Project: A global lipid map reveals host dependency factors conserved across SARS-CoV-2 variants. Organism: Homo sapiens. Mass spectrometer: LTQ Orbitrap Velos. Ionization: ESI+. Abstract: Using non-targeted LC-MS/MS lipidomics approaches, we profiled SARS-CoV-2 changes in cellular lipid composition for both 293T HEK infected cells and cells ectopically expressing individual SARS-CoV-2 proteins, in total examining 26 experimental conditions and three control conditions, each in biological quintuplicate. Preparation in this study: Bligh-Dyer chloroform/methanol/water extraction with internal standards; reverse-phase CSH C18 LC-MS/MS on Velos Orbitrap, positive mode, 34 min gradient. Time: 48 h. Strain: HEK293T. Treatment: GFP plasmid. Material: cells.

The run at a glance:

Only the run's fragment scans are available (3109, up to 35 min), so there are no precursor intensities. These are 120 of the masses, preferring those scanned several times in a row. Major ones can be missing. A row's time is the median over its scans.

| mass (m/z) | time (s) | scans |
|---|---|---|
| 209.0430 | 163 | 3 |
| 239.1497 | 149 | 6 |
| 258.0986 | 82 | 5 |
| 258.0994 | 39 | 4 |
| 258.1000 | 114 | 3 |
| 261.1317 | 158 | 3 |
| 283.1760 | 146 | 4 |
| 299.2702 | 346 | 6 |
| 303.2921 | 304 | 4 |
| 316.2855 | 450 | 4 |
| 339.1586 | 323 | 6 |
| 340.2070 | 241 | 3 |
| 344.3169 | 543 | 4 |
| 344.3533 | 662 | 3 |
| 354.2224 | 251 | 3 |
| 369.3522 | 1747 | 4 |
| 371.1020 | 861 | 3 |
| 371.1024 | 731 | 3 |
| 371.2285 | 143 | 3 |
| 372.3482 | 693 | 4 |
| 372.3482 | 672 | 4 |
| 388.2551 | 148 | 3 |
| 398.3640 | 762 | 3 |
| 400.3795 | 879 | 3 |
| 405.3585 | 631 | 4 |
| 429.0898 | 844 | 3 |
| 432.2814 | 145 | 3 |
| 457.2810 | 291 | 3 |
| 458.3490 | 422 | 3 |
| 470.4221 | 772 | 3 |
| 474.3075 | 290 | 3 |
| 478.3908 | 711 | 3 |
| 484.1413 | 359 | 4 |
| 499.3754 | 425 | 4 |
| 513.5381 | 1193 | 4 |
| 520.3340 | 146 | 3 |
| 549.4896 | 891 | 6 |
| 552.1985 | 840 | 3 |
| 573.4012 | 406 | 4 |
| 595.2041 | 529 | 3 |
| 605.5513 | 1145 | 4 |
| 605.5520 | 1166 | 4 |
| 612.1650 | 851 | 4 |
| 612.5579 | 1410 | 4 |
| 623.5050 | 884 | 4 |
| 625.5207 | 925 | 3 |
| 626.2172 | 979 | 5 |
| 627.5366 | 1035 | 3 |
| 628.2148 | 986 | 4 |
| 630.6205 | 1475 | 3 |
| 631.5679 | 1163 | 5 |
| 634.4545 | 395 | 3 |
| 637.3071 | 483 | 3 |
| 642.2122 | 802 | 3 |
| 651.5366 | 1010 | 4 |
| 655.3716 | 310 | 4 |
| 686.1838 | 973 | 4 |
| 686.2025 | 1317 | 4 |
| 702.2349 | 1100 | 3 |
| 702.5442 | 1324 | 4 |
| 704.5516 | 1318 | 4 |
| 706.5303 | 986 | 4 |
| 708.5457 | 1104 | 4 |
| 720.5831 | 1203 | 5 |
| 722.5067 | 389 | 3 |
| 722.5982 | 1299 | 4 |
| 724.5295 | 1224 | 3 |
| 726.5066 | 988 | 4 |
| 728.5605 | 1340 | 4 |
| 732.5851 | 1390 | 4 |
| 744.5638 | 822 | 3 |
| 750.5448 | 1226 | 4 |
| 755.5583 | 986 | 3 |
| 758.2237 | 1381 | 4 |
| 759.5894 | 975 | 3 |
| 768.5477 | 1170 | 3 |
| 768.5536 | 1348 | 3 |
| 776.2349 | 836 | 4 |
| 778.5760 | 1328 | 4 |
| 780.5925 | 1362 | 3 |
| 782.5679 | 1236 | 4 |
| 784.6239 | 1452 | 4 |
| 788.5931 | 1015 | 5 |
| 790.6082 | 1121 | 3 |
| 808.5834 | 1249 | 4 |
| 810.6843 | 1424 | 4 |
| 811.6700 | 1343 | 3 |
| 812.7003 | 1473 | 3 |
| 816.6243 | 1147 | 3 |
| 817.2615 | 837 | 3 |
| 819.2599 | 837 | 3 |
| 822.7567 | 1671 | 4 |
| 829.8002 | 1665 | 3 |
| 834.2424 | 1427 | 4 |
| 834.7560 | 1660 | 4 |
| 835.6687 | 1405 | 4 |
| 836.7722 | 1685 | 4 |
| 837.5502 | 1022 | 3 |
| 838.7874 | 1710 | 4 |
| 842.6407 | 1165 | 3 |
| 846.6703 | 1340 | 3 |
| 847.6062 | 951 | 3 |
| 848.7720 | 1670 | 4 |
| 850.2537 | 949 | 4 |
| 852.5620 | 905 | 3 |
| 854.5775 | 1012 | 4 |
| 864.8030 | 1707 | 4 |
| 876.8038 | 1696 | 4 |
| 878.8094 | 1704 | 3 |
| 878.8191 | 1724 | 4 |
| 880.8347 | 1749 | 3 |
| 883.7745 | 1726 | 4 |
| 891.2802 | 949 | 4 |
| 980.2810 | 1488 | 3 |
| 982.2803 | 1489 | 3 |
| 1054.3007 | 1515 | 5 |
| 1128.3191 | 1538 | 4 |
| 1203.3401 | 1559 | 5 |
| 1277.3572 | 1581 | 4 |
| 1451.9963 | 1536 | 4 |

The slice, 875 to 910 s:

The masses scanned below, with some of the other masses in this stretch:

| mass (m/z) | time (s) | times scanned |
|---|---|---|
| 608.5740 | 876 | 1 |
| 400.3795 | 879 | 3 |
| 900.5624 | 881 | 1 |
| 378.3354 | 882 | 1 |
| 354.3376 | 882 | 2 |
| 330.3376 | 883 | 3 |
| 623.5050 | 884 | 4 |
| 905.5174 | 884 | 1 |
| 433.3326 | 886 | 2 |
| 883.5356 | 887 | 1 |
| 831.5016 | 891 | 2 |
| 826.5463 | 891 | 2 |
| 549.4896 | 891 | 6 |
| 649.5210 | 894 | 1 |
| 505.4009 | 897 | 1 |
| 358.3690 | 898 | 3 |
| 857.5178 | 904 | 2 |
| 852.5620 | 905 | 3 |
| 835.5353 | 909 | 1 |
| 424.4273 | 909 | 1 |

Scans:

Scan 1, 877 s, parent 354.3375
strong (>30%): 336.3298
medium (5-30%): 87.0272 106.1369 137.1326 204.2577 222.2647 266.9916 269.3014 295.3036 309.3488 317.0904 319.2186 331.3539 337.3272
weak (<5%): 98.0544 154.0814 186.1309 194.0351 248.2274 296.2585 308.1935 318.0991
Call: Best ion formula, uncertain: C22H44NO2+.

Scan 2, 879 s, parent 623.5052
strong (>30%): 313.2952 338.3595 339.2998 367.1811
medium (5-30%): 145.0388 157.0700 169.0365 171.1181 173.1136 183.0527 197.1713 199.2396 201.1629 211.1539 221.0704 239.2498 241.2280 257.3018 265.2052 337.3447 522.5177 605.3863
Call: Composition C41H67O4+; not identified further. A better scan would help confirm this. Some main peaks are unassigned, so the spectrum may be mixed.

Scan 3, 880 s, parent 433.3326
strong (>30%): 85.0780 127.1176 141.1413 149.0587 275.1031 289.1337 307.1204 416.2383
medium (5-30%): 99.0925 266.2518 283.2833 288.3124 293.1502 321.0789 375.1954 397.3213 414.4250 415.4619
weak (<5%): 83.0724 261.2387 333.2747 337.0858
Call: Best ion formula, uncertain: C27H45O4+. A better scan would help confirm this. Some main peaks are unassigned, so the spectrum may be mixed.

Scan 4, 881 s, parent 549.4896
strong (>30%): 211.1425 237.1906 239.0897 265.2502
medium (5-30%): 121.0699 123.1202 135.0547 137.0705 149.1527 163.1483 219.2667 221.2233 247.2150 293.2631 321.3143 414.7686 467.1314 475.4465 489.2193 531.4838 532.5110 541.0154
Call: Composition C35H65O4+; not identified further. A better scan would help confirm this. Some main peaks are unassigned, so the spectrum may be mixed.

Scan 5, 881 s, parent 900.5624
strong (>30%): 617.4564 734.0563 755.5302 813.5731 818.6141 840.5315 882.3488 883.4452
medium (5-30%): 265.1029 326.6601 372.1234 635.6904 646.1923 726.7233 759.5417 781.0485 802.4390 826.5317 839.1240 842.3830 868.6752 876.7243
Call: Best ion formula, uncertain: C47H83NO13P+. A better scan would help confirm this.

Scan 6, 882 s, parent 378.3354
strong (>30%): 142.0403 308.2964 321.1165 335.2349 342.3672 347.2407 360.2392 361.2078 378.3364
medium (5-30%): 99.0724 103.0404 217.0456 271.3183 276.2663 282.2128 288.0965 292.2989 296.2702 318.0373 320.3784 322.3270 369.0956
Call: Best ion formula, uncertain: C22H45NNaO2+. Another ion of the same compound would help confirm this. Some main peaks are unassigned, so the spectrum may be mixed.

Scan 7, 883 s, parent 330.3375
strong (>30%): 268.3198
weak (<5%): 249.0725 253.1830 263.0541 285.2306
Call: Composition C20H44NO2+; not identified further.

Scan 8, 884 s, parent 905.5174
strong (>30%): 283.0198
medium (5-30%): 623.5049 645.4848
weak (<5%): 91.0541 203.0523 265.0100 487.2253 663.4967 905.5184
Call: [M+Na]+ of PI 38:6, C47H79O13P.
Peak formulas, by exact mass:
m/z 265.0100 C6H11NaO8P+
m/z 283.0198 C6H13NaO9P+
m/z 645.4848 C34H71NaO7P+
m/z 905.5184 precursor

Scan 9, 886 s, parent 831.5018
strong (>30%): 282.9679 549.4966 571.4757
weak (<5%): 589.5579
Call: Best ion formula, uncertain: C41H77NaO13P+. A better scan would help confirm this.

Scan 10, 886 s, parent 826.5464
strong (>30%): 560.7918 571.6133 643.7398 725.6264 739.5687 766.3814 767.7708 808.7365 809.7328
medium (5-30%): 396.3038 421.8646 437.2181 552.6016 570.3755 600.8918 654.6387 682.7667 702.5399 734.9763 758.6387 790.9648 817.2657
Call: Best ion formula, uncertain: C41H81NO13P+. Another ion of the same compound would help confirm this. Some main peaks are unassigned, so the spectrum may be mixed.

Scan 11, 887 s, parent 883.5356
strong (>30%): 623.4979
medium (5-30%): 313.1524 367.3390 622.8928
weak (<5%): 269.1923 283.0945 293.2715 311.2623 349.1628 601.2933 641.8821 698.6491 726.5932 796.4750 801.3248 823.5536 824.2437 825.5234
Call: Appears at about the same time as scan 8, and the two masses fit one molecule, C47H79O13P, as [M+Na]+ there and [M+H]+ here. Likely the lipid PI 38:6 (C47H79O13P, [M+H]+).

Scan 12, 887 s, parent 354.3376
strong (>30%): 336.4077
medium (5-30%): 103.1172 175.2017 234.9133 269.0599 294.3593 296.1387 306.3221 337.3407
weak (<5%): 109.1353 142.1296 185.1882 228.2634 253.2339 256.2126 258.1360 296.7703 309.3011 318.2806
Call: Best ion formula, uncertain: C22H44NO2+. A better scan would help confirm this. Some main peaks are unassigned, so the spectrum may be mixed.

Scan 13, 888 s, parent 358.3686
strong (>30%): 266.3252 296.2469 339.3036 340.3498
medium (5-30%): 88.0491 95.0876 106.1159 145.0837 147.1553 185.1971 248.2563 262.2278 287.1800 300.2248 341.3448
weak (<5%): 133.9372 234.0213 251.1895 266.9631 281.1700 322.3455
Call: Best ion formula, uncertain: C22H48NO2+. Some main peaks are unassigned, so the spectrum may be mixed.

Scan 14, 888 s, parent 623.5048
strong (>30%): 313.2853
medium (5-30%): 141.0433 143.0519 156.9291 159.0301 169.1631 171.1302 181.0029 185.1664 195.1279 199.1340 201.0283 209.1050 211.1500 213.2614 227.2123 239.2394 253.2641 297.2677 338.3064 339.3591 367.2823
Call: Composition C41H67O4+; not identified further. A better scan would help confirm this. Some main peaks are unassigned, so the spectrum may be mixed.

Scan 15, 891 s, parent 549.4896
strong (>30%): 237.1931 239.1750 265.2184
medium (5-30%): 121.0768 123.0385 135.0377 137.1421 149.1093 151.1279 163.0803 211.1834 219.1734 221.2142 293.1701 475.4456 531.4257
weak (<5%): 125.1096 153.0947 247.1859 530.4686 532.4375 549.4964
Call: Composition C35H65O4+; not identified further. A better scan would help confirm this. Some main peaks are unassigned, so the spectrum may be mixed.

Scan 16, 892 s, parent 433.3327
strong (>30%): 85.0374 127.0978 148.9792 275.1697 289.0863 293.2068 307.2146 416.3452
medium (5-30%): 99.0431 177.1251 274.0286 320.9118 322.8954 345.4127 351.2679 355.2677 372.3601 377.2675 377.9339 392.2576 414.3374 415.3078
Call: Best ion formula, uncertain: C27H45O4+. A better scan would help confirm this. Some main peaks are unassigned, so the spectrum may be mixed.

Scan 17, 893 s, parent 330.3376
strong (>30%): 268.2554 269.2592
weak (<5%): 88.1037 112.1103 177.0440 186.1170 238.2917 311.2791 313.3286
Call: Composition C20H44NO2+; not identified further. Some main peaks are unassigned, so the spectrum may be mixed.

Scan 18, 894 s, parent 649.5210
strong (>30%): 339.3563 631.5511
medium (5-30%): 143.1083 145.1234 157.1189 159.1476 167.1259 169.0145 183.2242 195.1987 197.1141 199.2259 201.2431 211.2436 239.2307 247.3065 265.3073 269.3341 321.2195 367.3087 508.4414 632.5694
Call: Best ion formula, uncertain: C43H69O4+. A better scan would help confirm this. Some main peaks are unassigned, so the spectrum may be mixed.

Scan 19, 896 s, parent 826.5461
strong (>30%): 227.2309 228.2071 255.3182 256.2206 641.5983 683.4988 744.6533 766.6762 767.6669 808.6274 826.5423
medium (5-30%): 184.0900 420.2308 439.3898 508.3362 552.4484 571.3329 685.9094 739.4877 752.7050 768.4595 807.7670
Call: Best ion formula, uncertain: C41H81NO13P+. Another ion of the same compound would help confirm this.

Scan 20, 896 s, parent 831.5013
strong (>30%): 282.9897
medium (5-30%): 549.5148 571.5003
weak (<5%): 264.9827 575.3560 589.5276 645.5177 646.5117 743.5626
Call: Best ion formula, uncertain: C41H77NaO13P+. A better scan would help confirm this.

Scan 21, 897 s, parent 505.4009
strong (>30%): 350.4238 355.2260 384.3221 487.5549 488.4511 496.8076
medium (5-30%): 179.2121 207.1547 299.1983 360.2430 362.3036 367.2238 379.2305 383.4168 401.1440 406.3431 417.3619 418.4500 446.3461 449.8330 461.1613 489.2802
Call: Best ion formula, uncertain: C30H53N2O4+. A better scan would help confirm this. Some main peaks are unassigned, so the spectrum may be mixed.

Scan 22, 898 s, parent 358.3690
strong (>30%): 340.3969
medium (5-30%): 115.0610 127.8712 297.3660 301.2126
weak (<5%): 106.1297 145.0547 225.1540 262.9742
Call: Best ion formula, uncertain: C22H48NO2+.

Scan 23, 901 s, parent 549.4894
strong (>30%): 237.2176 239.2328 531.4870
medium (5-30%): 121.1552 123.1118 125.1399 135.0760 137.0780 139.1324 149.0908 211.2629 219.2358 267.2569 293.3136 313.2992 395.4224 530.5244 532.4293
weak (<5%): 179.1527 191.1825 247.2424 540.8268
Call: Composition C35H65O4+; not identified further. A better scan would help confirm this. Some main peaks are unassigned, so the spectrum may be mixed.

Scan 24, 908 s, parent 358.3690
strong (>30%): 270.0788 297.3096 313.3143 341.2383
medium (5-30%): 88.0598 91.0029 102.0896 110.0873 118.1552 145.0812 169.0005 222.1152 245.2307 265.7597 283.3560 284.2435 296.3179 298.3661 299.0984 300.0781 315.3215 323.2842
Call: Best ion formula, uncertain: C22H48NO2+.

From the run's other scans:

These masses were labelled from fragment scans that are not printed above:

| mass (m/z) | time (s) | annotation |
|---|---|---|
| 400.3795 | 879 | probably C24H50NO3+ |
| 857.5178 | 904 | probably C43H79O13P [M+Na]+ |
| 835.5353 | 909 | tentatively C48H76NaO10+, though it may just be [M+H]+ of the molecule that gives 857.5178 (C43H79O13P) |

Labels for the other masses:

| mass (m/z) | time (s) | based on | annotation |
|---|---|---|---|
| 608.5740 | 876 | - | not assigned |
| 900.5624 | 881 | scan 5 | tentatively C47H83NO13P+ |
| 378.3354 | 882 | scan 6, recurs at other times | tentatively C22H45NNaO2+ (the spectrum may be mixed) (perhaps background, or a peak's tail) |
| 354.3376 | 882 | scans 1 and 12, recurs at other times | tentatively C22H44NO2+ (perhaps background, or a peak's tail) |
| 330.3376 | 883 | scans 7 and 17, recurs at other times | probably C20H44NO2+ (perhaps background, or a peak's tail) |
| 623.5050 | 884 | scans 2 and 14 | probably C41H67O4+ (the spectrum may be mixed) |
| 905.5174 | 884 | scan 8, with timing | probably [M+Na]+ of the molecule that gives 883.5356 (likely PI 38:6) |
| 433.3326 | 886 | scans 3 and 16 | tentatively C27H45O4+ (the spectrum may be mixed) |
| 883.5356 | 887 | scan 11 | likely PI 38:6, C47H79O13P [M+H]+ |
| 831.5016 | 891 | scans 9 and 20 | tentatively C41H77NaO13P+ |
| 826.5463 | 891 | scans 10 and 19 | tentatively C41H81NO13P+ (the spectrum may be mixed) |
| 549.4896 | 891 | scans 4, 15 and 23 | probably C35H65O4+ (the spectrum may be mixed) |
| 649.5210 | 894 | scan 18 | tentatively C43H69O4+ (the spectrum may be mixed) |
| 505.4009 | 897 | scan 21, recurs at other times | tentatively C30H53N2O4+ (the spectrum may be mixed) (perhaps background, or a peak's tail) |
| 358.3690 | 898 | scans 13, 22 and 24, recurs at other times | tentatively C22H48NO2+ (the spectrum may be mixed) (perhaps background, or a peak's tail) |
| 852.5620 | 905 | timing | probably [M+NH4]+ of the molecule that gives 857.5178 (C43H79O13P) |
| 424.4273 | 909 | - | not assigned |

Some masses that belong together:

- At 887 s, 2 masses probably come from one molecule, likely PI 38:6 (C47H79O13P): 883.5356 [M+H]+ and 905.5174 [M+Na]+.
- At 904 s, 2 masses probably come from one molecule, C43H79O13P: 857.5178 [M+Na]+ and 852.5620 [M+NH4]+.